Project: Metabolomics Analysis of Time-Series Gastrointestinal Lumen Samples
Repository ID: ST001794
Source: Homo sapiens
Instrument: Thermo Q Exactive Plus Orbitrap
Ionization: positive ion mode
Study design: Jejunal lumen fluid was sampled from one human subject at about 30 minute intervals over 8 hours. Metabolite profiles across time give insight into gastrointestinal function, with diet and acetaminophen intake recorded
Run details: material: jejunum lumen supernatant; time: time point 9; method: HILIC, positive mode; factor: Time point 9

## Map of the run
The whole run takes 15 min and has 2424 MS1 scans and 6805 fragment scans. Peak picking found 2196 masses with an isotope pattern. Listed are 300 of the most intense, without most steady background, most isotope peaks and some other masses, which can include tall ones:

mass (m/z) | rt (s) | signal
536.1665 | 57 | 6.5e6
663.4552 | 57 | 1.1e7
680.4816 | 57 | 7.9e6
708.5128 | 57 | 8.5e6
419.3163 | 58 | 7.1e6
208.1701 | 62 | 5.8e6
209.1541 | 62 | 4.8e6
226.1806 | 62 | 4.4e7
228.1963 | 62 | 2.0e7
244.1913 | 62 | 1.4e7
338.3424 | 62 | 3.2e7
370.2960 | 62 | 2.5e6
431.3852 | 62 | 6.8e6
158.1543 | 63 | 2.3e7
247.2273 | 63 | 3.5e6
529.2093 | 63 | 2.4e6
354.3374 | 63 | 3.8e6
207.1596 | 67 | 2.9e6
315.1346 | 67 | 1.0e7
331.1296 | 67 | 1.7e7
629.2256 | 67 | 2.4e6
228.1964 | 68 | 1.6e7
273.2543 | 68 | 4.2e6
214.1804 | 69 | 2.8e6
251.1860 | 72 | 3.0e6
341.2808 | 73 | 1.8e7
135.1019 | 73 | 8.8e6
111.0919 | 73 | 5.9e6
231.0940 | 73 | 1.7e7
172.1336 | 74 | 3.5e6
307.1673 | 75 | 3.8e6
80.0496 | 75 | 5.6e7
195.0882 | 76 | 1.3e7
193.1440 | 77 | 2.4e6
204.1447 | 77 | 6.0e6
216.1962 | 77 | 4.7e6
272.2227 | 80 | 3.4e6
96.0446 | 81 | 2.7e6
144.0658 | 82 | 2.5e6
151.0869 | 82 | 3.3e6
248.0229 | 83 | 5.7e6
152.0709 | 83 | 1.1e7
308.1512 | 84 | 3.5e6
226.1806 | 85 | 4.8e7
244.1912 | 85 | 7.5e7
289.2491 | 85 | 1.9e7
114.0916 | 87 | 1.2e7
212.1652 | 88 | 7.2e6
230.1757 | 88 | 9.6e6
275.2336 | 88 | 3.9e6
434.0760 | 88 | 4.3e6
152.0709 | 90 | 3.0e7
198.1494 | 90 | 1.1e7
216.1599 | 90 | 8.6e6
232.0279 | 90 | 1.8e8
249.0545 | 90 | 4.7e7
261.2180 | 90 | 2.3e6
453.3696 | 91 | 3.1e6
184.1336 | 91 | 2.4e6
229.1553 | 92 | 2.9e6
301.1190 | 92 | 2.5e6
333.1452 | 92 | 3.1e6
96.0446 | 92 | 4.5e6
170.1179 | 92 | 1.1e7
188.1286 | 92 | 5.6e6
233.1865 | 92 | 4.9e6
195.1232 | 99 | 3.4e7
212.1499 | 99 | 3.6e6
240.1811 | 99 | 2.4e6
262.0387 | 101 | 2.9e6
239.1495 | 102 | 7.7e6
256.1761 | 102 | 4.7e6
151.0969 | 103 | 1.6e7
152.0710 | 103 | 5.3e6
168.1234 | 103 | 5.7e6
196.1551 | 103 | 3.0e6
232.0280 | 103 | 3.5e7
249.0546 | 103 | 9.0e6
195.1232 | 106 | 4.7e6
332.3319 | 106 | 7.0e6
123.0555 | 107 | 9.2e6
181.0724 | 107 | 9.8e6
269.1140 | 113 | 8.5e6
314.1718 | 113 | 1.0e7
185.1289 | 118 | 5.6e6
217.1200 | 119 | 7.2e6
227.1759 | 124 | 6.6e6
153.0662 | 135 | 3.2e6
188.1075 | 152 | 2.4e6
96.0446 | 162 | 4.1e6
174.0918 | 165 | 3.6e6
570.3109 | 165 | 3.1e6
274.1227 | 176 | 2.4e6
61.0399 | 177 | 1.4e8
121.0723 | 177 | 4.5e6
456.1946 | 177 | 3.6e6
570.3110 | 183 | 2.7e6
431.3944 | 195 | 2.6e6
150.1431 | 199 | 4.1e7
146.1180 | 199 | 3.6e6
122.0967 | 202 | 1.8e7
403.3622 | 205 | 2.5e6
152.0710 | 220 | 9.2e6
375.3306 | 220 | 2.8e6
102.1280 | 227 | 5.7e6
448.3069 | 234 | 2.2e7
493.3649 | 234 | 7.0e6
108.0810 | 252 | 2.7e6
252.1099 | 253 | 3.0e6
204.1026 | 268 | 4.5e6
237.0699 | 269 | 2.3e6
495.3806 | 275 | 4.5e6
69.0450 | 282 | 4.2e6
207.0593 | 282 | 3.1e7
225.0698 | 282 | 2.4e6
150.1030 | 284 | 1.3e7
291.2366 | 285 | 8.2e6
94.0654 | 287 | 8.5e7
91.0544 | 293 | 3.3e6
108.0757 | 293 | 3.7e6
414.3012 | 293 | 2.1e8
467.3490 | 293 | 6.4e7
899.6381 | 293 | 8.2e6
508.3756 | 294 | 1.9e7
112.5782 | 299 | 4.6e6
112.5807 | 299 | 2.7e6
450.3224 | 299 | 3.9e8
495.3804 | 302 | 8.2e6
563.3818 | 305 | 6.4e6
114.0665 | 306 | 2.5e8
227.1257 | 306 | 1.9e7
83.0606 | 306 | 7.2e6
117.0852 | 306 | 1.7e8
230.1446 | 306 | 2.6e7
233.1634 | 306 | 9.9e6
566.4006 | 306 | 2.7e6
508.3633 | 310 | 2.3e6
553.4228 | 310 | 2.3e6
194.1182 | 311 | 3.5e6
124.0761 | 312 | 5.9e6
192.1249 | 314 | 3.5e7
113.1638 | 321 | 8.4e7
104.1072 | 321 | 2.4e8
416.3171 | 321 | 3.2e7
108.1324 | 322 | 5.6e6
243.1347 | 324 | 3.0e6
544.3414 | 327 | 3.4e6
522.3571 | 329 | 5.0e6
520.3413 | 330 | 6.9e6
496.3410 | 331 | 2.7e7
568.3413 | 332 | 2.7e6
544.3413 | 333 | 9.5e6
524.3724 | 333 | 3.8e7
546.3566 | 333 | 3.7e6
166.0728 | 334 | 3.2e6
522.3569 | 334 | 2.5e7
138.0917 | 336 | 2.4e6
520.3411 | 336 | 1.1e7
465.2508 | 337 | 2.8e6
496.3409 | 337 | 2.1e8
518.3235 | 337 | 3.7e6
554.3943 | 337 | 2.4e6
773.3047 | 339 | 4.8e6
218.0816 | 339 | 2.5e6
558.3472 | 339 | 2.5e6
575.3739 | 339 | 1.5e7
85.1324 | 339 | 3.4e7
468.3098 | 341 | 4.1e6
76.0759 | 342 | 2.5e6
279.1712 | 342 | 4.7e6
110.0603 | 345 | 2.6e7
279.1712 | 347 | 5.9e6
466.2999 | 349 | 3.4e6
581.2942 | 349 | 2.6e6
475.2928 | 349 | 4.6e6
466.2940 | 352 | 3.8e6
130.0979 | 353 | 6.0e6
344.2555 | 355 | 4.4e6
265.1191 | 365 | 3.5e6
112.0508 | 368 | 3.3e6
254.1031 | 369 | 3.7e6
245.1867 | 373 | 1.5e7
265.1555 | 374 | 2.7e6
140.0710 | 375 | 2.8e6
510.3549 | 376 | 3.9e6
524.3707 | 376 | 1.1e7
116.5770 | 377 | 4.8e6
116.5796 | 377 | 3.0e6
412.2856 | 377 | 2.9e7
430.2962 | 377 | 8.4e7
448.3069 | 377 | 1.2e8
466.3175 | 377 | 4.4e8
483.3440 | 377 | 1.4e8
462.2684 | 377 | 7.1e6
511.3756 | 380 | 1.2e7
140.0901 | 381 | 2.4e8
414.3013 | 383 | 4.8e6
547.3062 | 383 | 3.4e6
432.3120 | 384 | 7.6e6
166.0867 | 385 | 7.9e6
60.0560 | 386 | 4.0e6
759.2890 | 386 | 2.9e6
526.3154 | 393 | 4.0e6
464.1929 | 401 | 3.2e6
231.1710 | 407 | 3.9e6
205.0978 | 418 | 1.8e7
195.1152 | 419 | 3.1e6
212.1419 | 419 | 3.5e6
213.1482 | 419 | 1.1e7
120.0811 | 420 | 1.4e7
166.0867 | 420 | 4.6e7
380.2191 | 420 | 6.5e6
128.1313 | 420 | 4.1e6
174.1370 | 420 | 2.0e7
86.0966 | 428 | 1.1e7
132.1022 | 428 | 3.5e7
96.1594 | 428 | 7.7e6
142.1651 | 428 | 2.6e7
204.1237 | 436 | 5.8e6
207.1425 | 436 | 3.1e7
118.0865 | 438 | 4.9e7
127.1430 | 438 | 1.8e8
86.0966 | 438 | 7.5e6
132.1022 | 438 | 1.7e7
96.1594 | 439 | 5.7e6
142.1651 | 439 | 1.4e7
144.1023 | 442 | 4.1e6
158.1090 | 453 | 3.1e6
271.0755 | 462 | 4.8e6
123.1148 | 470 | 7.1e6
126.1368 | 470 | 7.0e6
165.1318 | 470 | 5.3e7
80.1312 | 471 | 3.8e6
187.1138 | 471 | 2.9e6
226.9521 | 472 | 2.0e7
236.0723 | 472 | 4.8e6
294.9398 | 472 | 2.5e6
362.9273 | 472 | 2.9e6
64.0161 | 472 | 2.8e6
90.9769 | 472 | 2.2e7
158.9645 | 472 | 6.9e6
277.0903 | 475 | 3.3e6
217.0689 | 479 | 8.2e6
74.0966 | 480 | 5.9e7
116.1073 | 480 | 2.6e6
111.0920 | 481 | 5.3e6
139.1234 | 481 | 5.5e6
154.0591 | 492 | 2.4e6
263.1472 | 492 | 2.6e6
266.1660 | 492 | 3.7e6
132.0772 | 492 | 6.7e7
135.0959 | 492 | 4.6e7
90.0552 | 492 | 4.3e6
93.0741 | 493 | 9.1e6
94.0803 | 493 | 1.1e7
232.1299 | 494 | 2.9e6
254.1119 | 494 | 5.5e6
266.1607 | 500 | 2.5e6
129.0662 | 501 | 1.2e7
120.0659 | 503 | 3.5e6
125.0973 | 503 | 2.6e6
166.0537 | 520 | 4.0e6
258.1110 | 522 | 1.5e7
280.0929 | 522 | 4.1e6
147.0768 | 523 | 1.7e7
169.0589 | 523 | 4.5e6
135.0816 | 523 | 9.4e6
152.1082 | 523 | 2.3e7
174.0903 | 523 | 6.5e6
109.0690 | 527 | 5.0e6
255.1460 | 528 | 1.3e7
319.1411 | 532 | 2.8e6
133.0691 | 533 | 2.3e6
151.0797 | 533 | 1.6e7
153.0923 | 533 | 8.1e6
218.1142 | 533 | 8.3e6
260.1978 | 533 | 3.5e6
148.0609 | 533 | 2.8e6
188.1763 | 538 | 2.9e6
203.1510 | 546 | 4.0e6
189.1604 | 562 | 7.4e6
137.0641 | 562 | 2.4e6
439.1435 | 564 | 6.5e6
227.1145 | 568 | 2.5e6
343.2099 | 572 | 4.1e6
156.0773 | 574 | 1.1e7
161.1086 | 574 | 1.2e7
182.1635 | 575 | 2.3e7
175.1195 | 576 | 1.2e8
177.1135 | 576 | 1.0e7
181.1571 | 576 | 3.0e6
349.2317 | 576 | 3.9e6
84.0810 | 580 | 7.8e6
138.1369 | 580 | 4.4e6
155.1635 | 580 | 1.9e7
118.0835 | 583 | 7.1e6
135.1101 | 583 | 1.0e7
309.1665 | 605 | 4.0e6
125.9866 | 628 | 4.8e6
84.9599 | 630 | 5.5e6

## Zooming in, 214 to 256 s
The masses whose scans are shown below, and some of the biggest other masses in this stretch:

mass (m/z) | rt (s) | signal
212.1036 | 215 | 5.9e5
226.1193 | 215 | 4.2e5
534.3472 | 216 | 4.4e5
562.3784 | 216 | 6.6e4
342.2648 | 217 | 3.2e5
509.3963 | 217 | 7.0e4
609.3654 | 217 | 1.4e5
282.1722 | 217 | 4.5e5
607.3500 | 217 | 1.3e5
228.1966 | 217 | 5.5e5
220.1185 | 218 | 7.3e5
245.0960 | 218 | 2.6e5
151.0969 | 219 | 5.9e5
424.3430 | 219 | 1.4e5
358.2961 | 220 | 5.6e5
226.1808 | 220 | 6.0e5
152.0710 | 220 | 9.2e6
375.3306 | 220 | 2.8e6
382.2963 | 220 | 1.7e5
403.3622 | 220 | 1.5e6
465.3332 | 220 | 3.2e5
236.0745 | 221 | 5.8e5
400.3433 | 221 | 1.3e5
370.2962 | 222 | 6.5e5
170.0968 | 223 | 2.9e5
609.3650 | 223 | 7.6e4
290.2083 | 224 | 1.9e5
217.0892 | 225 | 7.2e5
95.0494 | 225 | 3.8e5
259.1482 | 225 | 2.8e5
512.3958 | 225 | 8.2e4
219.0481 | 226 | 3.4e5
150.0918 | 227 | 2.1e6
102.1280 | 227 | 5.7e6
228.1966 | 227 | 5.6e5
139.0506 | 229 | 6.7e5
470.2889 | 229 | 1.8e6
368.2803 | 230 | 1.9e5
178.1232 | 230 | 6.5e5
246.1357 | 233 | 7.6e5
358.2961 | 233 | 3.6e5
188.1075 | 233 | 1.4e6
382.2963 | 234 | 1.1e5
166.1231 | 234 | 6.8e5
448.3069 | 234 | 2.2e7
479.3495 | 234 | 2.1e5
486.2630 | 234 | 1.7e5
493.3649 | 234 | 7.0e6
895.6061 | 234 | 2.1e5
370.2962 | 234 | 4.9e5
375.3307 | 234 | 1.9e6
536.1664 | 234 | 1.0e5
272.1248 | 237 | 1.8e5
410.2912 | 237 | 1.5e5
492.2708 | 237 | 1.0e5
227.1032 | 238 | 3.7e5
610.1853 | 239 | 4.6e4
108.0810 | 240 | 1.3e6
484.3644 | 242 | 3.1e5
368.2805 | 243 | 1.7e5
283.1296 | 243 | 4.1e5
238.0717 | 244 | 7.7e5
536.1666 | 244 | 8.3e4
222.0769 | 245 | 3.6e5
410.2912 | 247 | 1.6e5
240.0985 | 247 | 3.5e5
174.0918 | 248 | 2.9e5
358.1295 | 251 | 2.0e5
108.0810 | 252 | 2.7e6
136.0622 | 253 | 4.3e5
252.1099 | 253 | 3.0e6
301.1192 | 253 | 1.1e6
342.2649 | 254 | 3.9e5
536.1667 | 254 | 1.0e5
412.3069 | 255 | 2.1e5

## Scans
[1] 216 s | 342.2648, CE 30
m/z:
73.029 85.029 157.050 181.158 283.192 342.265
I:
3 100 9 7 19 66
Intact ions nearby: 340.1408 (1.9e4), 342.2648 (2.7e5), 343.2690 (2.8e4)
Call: acylcarnitine; CAR 12:1; C19H35NO4; [M+H]+.
Annotated peaks: m/z 85.029 C4H5O2+ | m/z 157.050 C7H9O4+ | m/z 181.158 C12H21O+ | m/z 283.192 C16H27O4+ loss of C3H9N | m/z 342.265 C19H36NO4+ precursor

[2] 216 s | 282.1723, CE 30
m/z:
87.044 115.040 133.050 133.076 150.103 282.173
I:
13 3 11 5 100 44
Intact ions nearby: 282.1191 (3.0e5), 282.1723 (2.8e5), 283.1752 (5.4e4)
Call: Fragments with one fitting formula: 150.103 C8H12N3+. Formula candidates: C16H20N5+, score 0.20. The spectrum may be mixed.

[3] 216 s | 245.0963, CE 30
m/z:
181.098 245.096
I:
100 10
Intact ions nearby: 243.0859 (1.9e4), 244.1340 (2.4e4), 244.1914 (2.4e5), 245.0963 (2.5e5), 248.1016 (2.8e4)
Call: Best ion formula, uncertain: C10H17N2O3S+. (p = 0.63). Likely class: Carboxylic acids and derivatives.
Annotated peaks: m/z 181.098 C9H13N2O2+ loss of CH4OS | m/z 245.096 C10H17N2O3S+ precursor

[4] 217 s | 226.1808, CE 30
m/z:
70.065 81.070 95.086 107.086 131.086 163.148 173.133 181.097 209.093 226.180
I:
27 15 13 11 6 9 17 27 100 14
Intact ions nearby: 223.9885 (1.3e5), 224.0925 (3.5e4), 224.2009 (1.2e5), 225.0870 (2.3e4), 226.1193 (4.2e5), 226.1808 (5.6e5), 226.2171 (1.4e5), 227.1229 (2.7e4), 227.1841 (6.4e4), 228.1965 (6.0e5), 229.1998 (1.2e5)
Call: Composition C13H24NO2+; not identified further. A better scan would help confirm this.

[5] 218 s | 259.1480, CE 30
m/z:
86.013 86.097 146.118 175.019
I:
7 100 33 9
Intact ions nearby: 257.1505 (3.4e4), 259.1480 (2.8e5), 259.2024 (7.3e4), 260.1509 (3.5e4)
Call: Composition C12H23N2O2S+; not identified further. This ion alone may not settle the call. (p = 0.92).
Annotated peaks: m/z 86.097 C5H12N+ | m/z 146.118 C7H16NO2+

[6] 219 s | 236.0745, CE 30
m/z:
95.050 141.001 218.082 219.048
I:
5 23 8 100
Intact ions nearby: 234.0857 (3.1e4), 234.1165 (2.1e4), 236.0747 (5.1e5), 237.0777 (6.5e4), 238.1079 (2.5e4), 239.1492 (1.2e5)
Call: [M+NH4]+ of C12H10O2S: Diphenylsulfone, O=S(=O)(c1ccccc1)c1ccccc1. (p = 0.95). Likely class: Benzene and substituted derivatives.
Ranked candidates for C12H10O2S [M+NH4]+: Diphenylsulfone, O=S(=O)(c1ccccc1)c1ccccc1 (0.95) | none of these (0.05)
Annotated peaks: m/z 95.050 C6H7O+ | m/z 141.001 C6H5O2S+ loss of C6H9N | m/z 219.048 C12H11O2S+ loss of NH3

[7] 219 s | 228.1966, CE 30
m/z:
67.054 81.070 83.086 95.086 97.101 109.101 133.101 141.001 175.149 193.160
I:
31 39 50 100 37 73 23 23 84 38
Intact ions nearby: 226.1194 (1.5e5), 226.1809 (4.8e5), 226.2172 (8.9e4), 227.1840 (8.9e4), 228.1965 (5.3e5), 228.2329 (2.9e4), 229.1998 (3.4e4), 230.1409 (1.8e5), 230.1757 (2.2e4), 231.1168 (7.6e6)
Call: Composition C13H26NO2+; not identified further. (p = 1.00). Likely class: Fatty Acyls.
Annotated peaks: m/z 67.054 C5H7+ | m/z 81.070 C6H9+ | m/z 83.086 C6H11+ | m/z 95.086 C7H11+ | m/z 97.101 C7H13+ | m/z 109.101 C8H13+ | m/z 133.101 C10H13+ | m/z 175.149 C13H19+ loss of 2 H2O + NH3 | m/z 193.160 C13H21O+ loss of H2O + NH3

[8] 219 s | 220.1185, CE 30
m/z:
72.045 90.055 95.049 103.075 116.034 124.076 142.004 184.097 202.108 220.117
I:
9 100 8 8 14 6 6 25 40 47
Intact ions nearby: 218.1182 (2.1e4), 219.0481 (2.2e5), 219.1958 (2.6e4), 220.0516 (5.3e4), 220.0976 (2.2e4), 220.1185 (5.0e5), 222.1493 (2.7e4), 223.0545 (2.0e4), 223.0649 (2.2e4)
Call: C9H17NO5, seen as [M+H]+. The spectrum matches pantothenic acid, O=C(NCCC(=O)O)C(O)C(C)(C)CO (MSI level 2). Stereochemistry is not determined. Class: Organic oxygen compounds / Organooxygen compounds.
Annotated peaks: m/z 72.045 C3H6NO+ | m/z 90.055 C3H8NO2+ | m/z 95.049 C6H7O+ | m/z 103.075 C5H11O2+ | m/z 116.034 C4H6NO3+ | m/z 124.076 C7H10NO+ | m/z 184.097 C9H14NO3+ loss of 2 H2O | m/z 202.108 C9H16NO4+ loss of H2O | m/z 220.117 C9H18NO5+ precursor

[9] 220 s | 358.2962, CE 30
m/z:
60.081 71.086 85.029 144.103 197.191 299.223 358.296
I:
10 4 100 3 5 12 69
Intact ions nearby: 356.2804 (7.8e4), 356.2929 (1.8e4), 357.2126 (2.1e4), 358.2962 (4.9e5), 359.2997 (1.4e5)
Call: Lipid: CAR 13:0 (C20H39NO4, [M+H]+). Branching and the place of the chain on the backbone are not determined.
Annotated peaks: m/z 60.081 C3H10N+ | m/z 85.029 C4H5O2+ | m/z 197.191 C13H25O+ | m/z 299.223 C17H31O4+ loss of C3H9N | m/z 358.296 C20H40NO4+ precursor

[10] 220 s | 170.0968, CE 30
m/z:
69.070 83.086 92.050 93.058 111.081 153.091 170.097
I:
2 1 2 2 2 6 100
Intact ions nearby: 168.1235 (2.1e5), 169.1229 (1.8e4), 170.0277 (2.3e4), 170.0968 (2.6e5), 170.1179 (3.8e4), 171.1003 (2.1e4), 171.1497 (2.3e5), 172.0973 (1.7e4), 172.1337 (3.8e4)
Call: Composition C12H12N+; not identified further.

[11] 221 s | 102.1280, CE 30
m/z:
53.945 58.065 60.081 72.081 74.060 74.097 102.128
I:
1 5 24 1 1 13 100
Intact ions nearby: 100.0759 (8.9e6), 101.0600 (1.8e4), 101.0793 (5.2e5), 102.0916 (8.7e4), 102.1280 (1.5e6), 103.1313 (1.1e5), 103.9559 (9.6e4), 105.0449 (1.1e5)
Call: Composition C6H16N+; not identified further. (p = 1.00). Likely class: Organonitrogen compounds.
Annotated peaks: m/z 58.065 C3H8N+ loss of C3H8 | m/z 60.081 C3H10N+ loss of C3H6 | m/z 74.097 C4H12N+ loss of C2H4 | m/z 102.128 C6H16N+ precursor

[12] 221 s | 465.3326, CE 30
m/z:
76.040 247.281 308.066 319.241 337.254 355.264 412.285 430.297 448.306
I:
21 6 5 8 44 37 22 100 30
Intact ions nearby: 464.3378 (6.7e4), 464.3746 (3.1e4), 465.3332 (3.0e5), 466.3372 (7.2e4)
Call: Ion C26H45N2O5+, likely [M+NH4]+ of C26H41NO5; structure open. (p = 0.99). Likely class: Steroids and steroid derivatives.
Ranked candidates for C26H41NO5 [M+NH4]+: 7-oxo-glycolithocholate, CC(CCC(=O)NCC(=O)O)C1CCC2C3C(=O)CC4CC(O)CCC4(C)C3CCC12C (0.49) | CC(CCC(=O)NCC(=O)O)C1CCC2C3CCC4CC(O)CCC4(C)C3CC(=O)C12C (in silico) (0.04) | none of these (0.47)
Annotated peaks: m/z 76.040 C2H6NO2+ | m/z 337.254 C24H33O+ | m/z 355.264 C24H35O2+ | m/z 412.285 C26H38NO3+ loss of 2 H2O + NH3 | m/z 430.297 C26H40NO4+ loss of H2O + NH3 | m/z 448.306 C26H42NO5+ loss of NH3

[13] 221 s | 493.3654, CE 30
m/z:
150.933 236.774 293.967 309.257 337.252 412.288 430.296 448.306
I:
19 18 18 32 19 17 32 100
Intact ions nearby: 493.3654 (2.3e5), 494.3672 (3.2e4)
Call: Best ion formula, uncertain: C28H49N2O5+. (p = 0.65). Likely class: Steroids and steroid derivatives.
Annotated peaks: m/z 430.296 C26H40NO4+ | m/z 448.306 C26H42NO5+ loss of C2H7N

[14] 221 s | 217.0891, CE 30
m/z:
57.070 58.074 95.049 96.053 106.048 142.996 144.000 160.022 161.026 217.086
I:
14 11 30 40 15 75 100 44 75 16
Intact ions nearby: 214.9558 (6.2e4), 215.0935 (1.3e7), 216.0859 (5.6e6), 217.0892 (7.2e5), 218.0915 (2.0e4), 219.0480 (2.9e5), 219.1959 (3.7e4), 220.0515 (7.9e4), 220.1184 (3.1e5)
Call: Reads as magnesium adduct ion (MgC4H16N3O4Na+). (p = 0.55)

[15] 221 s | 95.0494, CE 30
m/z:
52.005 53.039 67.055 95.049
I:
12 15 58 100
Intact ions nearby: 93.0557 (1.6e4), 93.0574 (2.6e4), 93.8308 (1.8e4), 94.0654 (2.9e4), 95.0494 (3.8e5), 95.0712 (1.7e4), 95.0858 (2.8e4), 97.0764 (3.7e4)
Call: Composition C6H7O+; not identified further. (p = 0.96).
Annotated peaks: m/z 53.039 C4H5+ loss of C2H2O | m/z 67.055 C5H7+ loss of CO | m/z 95.049 C6H7O+ precursor

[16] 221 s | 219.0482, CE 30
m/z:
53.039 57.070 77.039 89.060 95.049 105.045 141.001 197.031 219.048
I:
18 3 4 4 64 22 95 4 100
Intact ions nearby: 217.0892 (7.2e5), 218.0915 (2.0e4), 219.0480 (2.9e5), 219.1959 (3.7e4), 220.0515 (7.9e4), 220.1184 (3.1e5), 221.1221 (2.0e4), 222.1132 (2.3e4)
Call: Ion C12H11O2S+, likely [M+H]+ of C12H10O2S; structure open. (p = 1.00). Likely class: Benzene and substituted derivatives.
Ranked candidates for C12H10O2S [M+H]+: Diphenylsulfone, O=S(=O)(c1ccccc1)c1ccccc1 (0.45) | none of these (0.55)
Annotated peaks: m/z 53.039 C4H5+ | m/z 77.039 C6H5+ | m/z 95.049 C6H7O+ | m/z 141.001 C6H5O2S+ loss of C6H6 | m/z 219.048 C12H11O2S+ precursor

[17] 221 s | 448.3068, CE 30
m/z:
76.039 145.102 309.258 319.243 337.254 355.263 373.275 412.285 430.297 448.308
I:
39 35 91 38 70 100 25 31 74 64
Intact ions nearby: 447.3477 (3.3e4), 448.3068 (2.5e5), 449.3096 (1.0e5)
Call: Composition C26H42NO5+; not identified further. (p = 1.00). Likely class: Steroids and steroid derivatives.
Annotated peaks: m/z 76.039 C2H6NO2+ | m/z 145.102 C11H13+ | m/z 309.258 C23H33+ | m/z 319.243 C24H31+ | m/z 337.254 C24H33O+ | m/z 355.263 C24H35O2+ loss of C2H7NO3 | m/z 373.275 C24H37O3+ loss of C2H5NO2 | m/z 412.285 C26H38NO3+ loss of 2 H2O | m/z 430.297 C26H40NO4+ loss of H2O | m/z 448.308 C26H42NO5+ precursor

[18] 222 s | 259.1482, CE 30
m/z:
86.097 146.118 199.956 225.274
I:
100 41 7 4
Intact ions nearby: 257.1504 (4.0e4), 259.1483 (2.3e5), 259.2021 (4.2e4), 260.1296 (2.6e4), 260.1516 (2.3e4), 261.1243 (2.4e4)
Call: Composition C12H23N2O2S+; not identified further. This ion alone may not settle the call. (p = 0.93).
Annotated peaks: m/z 86.097 C5H12N+ | m/z 146.118 C7H16NO2+

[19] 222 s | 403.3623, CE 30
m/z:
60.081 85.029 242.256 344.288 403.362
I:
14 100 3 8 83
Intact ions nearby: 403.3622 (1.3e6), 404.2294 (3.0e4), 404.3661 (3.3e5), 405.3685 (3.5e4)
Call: Fragments with one fitting formula: 85.029 C4H5O2+, 60.081 C3H10N+. Often a marker: 85.029 (the acylcarnitine marker); isomers are possible.

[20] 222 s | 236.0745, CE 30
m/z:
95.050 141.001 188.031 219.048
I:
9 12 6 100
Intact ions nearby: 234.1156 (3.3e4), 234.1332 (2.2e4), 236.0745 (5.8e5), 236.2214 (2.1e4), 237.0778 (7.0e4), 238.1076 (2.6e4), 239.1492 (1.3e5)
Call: [M+NH4]+ of C12H10O2S: Diphenylsulfone, O=S(=O)(c1ccccc1)c1ccccc1. (p = 0.95). Likely class: Benzene and substituted derivatives.
Ranked candidates for C12H10O2S [M+NH4]+: Diphenylsulfone, O=S(=O)(c1ccccc1)c1ccccc1 (0.95) | none of these (0.05)
Annotated peaks: m/z 95.050 C6H7O+ | m/z 141.001 C6H5O2S+ loss of C6H9N | m/z 219.048 C12H11O2S+ loss of NH3

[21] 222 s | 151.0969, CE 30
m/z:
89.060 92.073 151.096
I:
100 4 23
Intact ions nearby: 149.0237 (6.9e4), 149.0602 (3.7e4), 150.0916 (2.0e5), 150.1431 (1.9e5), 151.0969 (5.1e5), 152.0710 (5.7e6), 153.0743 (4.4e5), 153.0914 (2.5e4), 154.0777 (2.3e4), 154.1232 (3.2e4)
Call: Ion C6H15O4+, likely [M+H]+ of C6H14O4; structure open. (p = 0.95).
Ranked candidates for C6H14O4 [M+H]+: Triethylene glycol, OCCOCCOCCO (0.46) | none of these (0.54)
Annotated peaks: m/z 89.060 C4H9O2+ loss of C2H6O2 | m/z 151.096 C6H15O4+ precursor

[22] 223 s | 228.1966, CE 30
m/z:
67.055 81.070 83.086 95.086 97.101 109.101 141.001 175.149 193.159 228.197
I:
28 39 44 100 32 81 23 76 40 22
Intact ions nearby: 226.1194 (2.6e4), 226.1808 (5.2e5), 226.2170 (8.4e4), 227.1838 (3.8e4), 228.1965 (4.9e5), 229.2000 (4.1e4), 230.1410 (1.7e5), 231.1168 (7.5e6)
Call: Composition C13H26NO2+; not identified further. (p = 1.00). Likely class: Fatty Acyls.
Annotated peaks: m/z 67.055 C5H7+ | m/z 81.070 C6H9+ | m/z 83.086 C6H11+ | m/z 95.086 C7H11+ | m/z 97.101 C7H13+ | m/z 109.101 C8H13+ | m/z 175.149 C13H19+ loss of 2 H2O + NH3 | m/z 193.159 C13H21O+ loss of H2O + NH3 | m/z 228.197 C13H26NO2+ precursor

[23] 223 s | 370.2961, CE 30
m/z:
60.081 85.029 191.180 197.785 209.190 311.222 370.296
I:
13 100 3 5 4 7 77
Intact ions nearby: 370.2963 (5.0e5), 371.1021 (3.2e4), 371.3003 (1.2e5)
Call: Ion C21H40NO4+, likely [M]+ of C21H40NO4; structure open. (p = 0.88). Likely class: Fatty Acyls.
Annotated peaks: m/z 60.081 C3H10N+ | m/z 85.029 C4H5O2+ | m/z 209.190 C14H25O+ | m/z 311.222 C18H31O4+ loss of C3H9N | m/z 370.296 C21H40NO4+ precursor

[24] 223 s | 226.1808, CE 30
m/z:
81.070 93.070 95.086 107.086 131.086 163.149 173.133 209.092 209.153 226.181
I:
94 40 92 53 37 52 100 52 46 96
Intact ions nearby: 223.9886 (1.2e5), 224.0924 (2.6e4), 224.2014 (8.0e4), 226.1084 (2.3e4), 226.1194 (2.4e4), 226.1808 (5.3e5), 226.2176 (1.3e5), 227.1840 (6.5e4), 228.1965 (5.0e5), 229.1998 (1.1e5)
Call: Composition C13H24NO2+; not identified further. (p = 0.99).
Annotated peaks: m/z 81.070 C6H9+ | m/z 93.070 C7H9+ | m/z 95.086 C7H11+ | m/z 107.086 C8H11+ | m/z 131.086 C10H11+ | m/z 163.149 C12H19+ loss of CH5NO2 | m/z 173.133 C13H17+ loss of 2 H2O + NH3 | m/z 226.181 C13H24NO2+ precursor

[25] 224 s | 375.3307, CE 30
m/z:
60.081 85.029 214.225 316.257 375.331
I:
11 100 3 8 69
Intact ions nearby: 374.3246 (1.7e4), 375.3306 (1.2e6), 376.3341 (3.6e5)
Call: Fragments with one fitting formula: 85.029 C4H5O2+, 60.081 C3H10N+. Often a marker: 85.029 (the acylcarnitine marker); isomers are possible.

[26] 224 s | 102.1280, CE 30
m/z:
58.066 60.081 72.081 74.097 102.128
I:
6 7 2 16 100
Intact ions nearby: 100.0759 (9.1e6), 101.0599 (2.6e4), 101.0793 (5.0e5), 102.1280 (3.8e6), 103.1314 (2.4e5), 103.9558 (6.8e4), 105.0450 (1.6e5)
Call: Ion C6H16N+, likely [M+H]+ of C6H15N; structure open. (p = 0.97). Likely class: Organonitrogen compounds.
Ranked candidates for C6H15N [M+H]+: Dipropylamine, CCCNCCC (0.39) | Triethylamine, CCN(CC)CC (0.07) | none of these (0.54)
Annotated peaks: m/z 58.066 C3H8N+ loss of C3H8 | m/z 60.081 C3H10N+ loss of C3H6 | m/z 72.081 C4H10N+ loss of C2H6 | m/z 74.097 C4H12N+ loss of C2H4 | m/z 102.128 C6H16N+ precursor

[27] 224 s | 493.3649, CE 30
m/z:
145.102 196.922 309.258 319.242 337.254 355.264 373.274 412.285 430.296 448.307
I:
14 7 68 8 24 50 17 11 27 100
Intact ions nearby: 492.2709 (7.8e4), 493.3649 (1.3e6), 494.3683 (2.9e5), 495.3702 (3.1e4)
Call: Ion C28H49N2O5+, likely [M+NH4]+ of C28H45NO5; structure open. (p = 0.81).
Annotated peaks: m/z 145.102 C11H13+ | m/z 373.274 C24H37O3+ | m/z 412.285 C26H38NO3+ | m/z 430.296 C26H40NO4+ | m/z 448.307 C26H42NO5+ loss of C2H7N

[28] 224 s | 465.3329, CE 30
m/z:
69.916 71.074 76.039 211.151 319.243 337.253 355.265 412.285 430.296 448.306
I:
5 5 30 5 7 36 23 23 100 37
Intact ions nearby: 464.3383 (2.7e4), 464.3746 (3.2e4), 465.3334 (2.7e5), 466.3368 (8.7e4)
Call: Ion C26H45N2O5+, likely [M+NH4]+ of C26H41NO5; structure open. (p = 0.99).
Ranked candidates for C26H41NO5 [M+NH4]+: 7-oxo-glycolithocholate, CC(CCC(=O)NCC(=O)O)C1CCC2C3C(=O)CC4CC(O)CCC4(C)C3CCC12C (0.49) | CC(CCC(=O)NCC(=O)O)C1CCC2C3CCC4CC(O)CCC4(C)C3CC(=O)C12C (in silico) (0.04) | none of these (0.47)
Annotated peaks: m/z 76.039 C2H6NO2+ | m/z 319.243 C24H31+ | m/z 337.253 C24H33O+ | m/z 355.265 C24H35O2+ | m/z 412.285 C26H38NO3+ loss of 2 H2O + NH3 | m/z 430.296 C26H40NO4+ loss of H2O + NH3 | m/z 448.306 C26H42NO5+ loss of NH3

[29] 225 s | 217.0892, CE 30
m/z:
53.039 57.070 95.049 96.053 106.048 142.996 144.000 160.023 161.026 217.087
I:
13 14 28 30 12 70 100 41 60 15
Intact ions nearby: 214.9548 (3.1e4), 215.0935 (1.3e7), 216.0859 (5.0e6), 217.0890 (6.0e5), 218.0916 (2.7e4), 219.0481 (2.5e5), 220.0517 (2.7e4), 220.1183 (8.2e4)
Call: Reads as magnesium adduct ion (MgC4H16N3O4Na+). (p = 0.55)

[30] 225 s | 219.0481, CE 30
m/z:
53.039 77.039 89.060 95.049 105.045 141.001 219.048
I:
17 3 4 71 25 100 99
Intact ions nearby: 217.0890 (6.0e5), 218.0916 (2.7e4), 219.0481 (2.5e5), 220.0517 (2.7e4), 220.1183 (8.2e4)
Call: Ion C12H11O2S+, likely [M+H]+ of C12H10O2S; structure open. (p = 1.00). Likely class: Benzene and substituted derivatives.
Ranked candidates for C12H10O2S [M+H]+: Diphenylsulfone, O=S(=O)(c1ccccc1)c1ccccc1 (0.45) | none of these (0.55)
Annotated peaks: m/z 53.039 C4H5+ | m/z 95.049 C6H7O+ | m/z 141.001 C6H5O2S+ loss of C6H6 | m/z 219.048 C12H11O2S+ precursor

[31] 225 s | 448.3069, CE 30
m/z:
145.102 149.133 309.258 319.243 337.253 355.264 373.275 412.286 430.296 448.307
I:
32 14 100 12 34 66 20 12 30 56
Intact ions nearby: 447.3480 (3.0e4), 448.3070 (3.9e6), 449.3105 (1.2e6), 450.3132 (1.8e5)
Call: Composition C26H42NO5+; not identified further. (p = 1.00). Likely class: Steroids and steroid derivatives.
Annotated peaks: m/z 145.102 C11H13+ | m/z 149.133 C11H17+ | m/z 309.258 C23H33+ | m/z 319.243 C24H31+ | m/z 337.253 C24H33O+ | m/z 355.264 C24H35O2+ loss of C2H7NO3 | m/z 373.275 C24H37O3+ loss of C2H5NO2 | m/z 412.286 C26H38NO3+ loss of 2 H2O | m/z 430.296 C26H40NO4+ loss of H2O | m/z 448.307 C26H42NO5+ precursor

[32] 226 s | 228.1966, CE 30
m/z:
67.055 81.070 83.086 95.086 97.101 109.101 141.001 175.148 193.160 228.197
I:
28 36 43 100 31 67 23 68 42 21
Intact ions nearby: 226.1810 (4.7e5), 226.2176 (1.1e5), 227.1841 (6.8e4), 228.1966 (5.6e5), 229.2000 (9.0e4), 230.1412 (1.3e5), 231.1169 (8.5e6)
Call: Composition C13H26NO2+; not identified further. (p = 1.00).
Annotated peaks: m/z 67.055 C5H7+ | m/z 81.070 C6H9+ | m/z 83.086 C6H11+ | m/z 95.086 C7H11+ | m/z 97.101 C7H13+ | m/z 109.101 C8H13+ | m/z 175.148 C13H19+ loss of 2 H2O + NH3 | m/z 193.160 C13H21O+ loss of H2O + NH3 | m/z 228.197 C13H26NO2+ precursor

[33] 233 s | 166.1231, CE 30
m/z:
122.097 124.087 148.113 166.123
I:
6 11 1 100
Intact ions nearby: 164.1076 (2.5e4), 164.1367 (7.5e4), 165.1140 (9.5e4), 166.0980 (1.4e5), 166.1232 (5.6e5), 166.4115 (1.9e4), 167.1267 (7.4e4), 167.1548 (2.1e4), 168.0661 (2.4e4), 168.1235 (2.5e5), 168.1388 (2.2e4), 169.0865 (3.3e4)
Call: Best ion formula, uncertain: C10H16NO+.

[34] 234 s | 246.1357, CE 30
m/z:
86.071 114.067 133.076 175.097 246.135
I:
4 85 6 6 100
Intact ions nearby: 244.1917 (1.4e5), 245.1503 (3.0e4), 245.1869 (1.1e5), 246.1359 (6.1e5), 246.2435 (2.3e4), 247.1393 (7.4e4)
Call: Formula candidates: C12H16N5O+, score 0.63. If C12H16N5O+: peaks explained: 175.097 C9H11N4+, 133.076 C8H9N2+, 114.067 C4H8N3O+, 86.071 C3H8N3+.

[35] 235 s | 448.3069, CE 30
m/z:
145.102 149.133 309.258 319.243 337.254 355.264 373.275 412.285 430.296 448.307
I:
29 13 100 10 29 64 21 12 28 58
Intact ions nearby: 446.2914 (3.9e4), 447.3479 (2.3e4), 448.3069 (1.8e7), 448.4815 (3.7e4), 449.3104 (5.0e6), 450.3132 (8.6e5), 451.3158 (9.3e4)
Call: Composition C26H42NO5+; not identified further. (p = 1.00). Likely class: Steroids and steroid derivatives.
Annotated peaks: m/z 145.102 C11H13+ | m/z 149.133 C11H17+ | m/z 309.258 C23H33+ | m/z 319.243 C24H31+ | m/z 337.254 C24H33O+ | m/z 355.264 C24H35O2+ loss of C2H7NO3 | m/z 373.275 C24H37O3+ loss of C2H5NO2 | m/z 412.285 C26H38NO3+ loss of 2 H2O | m/z 430.296 C26H40NO4+ loss of H2O | m/z 448.307 C26H42NO5+ precursor

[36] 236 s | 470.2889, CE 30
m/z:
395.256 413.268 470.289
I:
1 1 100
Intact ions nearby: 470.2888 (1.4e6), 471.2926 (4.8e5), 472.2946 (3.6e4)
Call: Ion C26H41NNaO5+, likely [M+Na]+ of C26H41NO5; structure open. (p = 0.83). Likely class: Steroids and steroid derivatives.
Ranked candidates for C26H41NO5 [M+Na]+: CC(CCC(=O)NCC(=O)O)C1CCC2C3CCC4CC(=O)CCC4(C)C3CC(O)C12C (in silico) (0.12) | CC(CCC(=O)NCC(=O)O)C1CCC2C3C(O)CC4CC(=O)CCC4(C)C3CCC12C (in silico) (0.03) | none of these (0.85)
Annotated peaks: m/z 395.256 C24H36NaO3+ loss of C2H5NO2 | m/z 470.289 C26H41NNaO5+ precursor

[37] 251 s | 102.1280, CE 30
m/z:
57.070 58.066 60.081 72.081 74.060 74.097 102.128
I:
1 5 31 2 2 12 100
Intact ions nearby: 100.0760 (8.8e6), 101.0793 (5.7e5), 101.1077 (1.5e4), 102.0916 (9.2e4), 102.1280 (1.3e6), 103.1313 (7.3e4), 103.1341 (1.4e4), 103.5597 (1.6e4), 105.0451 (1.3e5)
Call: Composition C6H16N+; not identified further. (p = 1.00). Likely class: Organonitrogen compounds.
Annotated peaks: m/z 58.066 C3H8N+ loss of C3H8 | m/z 60.081 C3H10N+ loss of C3H6 | m/z 72.081 C4H10N+ loss of C2H6 | m/z 74.097 C4H12N+ loss of C2H4 | m/z 102.128 C6H16N+ precursor

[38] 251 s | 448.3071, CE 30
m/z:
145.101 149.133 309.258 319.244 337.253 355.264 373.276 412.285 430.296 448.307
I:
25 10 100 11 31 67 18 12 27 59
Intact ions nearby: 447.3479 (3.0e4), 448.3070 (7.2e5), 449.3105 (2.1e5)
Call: Composition C26H42NO5+; not identified further. (p = 1.00). Likely class: Steroids and steroid derivatives.
Annotated peaks: m/z 145.101 C11H13+ | m/z 149.133 C11H17+ | m/z 309.258 C23H33+ | m/z 319.244 C24H31+ | m/z 337.253 C24H33O+ | m/z 355.264 C24H35O2+ loss of C2H7NO3 | m/z 412.285 C26H38NO3+ loss of 2 H2O | m/z 430.296 C26H40NO4+ loss of H2O | m/z 448.307 C26H42NO5+ precursor

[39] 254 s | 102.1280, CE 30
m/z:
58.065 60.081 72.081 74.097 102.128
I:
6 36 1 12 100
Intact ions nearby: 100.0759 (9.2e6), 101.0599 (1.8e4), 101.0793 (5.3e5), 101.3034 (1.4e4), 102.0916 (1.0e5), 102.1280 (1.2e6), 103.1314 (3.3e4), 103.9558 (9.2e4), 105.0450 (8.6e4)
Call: Composition C6H16N+; not identified further. (p = 1.00). Likely class: Organonitrogen compounds.
Annotated peaks: m/z 58.065 C3H8N+ loss of C3H8 | m/z 60.081 C3H10N+ loss of C3H6 | m/z 72.081 C4H10N+ loss of C2H6 | m/z 74.097 C4H12N+ loss of C2H4 | m/z 102.128 C6H16N+ precursor

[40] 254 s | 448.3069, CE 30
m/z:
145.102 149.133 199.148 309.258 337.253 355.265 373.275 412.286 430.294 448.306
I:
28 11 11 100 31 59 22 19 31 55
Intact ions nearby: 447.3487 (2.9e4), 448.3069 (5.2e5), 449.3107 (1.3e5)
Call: Ion C26H42NO5+, likely [M+H]+ of C26H41NO5; structure open. (p = 0.92).
Ranked candidates for C26H41NO5 [M+H]+: CC(CCC(=O)NCC(=O)O)C1CCC2C3CCC4CC(O)CCC4(C)C3CC(=O)C12C (in silico) (0.16) | none of these (0.84)
Annotated peaks: m/z 145.102 C11H13+ | m/z 149.133 C11H17+ | m/z 199.148 C15H19+ | m/z 309.258 C23H33+ | m/z 337.253 C24H33O+ | m/z 355.265 C24H35O2+ loss of C2H7NO3 | m/z 373.275 C24H37O3+ loss of C2H5NO2 | m/z 412.286 C26H38NO3+ loss of 2 H2O | m/z 448.306 C26H42NO5+ precursor

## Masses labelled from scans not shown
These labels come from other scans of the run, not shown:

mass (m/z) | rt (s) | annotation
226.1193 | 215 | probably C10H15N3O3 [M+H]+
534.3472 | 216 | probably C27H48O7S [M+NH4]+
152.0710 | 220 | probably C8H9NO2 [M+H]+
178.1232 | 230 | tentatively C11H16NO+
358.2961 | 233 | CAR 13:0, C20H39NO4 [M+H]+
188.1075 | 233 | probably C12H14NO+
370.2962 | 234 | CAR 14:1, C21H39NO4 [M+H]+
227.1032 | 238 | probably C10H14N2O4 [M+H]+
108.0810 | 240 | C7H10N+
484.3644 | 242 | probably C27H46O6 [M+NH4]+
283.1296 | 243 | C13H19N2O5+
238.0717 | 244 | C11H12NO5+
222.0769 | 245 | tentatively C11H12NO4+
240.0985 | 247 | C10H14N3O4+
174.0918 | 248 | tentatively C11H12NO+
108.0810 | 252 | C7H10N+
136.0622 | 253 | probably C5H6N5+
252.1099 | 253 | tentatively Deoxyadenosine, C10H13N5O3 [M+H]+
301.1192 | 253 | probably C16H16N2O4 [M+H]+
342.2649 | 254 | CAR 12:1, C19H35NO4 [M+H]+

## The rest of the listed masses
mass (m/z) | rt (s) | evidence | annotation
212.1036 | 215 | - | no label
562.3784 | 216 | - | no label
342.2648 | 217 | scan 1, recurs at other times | CAR 12:1, C19H35NO4 [M+H]+ (perhaps background, or a peak's tail)
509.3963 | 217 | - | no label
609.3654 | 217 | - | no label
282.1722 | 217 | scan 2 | no label
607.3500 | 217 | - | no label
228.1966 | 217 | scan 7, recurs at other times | C13H26NO2+ (perhaps background, or a peak's tail)
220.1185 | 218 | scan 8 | putatively pantothenic acid, C9H17NO5 [M+H]+
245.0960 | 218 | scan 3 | tentatively C10H17N2O3S+
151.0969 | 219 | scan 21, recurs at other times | probably C6H14O4 [M+H]+ (perhaps background, or a peak's tail)
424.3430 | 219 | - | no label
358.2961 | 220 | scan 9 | CAR 13:0, C20H39NO4 [M+H]+
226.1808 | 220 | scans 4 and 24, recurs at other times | probably C13H24NO2+ (perhaps background, or a peak's tail)
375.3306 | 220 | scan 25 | no label
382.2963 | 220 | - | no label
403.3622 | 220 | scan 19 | no label
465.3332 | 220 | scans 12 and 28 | probably C26H41NO5 [M+NH4]+
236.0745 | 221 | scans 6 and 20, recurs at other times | Diphenylsulfone, C12H10O2S [M+NH4]+, usually a lab contaminant (perhaps background, or a peak's tail)
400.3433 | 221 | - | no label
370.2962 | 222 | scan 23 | probably C21H40NO4 [M]+
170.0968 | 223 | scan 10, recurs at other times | probably C12H12N+ (perhaps background, or a peak's tail)
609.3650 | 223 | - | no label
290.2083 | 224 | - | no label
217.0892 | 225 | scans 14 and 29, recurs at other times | probably a magnesium adduct ion (perhaps background, or a peak's tail)
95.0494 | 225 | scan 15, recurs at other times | C6H7O+ (perhaps background, or a peak's tail)
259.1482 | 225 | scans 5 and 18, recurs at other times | probably C12H23N2O2S+ (perhaps background, or a peak's tail)
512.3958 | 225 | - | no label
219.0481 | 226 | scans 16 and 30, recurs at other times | probably C12H10O2S [M+H]+ (perhaps background, or a peak's tail)
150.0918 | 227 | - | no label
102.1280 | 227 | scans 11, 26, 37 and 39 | probably C6H15N [M+H]+
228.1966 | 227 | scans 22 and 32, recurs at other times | C13H26NO2+ (perhaps background, or a peak's tail)
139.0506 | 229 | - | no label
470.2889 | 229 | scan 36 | probably C26H41NO5 [M+Na]+
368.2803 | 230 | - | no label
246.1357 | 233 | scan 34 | no label
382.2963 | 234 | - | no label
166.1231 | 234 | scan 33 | tentatively C10H16NO+
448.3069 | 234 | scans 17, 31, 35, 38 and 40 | probably C26H41NO5 [M+H]+
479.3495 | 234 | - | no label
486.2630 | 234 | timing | probably [M+K]+ of the molecule that gives 448.3069 (C26H41NO5)
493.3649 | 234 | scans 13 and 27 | probably C28H45NO5 [M+NH4]+
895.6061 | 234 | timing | probably [2M+H]+ of the molecule that gives 448.3069 (C26H41NO5)
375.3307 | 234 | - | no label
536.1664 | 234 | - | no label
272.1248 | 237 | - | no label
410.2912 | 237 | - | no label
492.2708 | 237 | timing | probably [M+2Na-H]+ of the molecule that gives 448.3069 (C26H41NO5)
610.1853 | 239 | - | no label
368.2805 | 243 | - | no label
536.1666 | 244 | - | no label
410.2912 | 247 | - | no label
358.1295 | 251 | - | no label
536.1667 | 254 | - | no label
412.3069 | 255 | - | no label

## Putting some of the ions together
- At 234 s, 4 masses probably come from one molecule, C26H41NO5: 448.3069 [M+H]+, 486.2630 [M+K]+, 492.2708 [M+2Na-H]+ and 895.6061 [2M+H]+.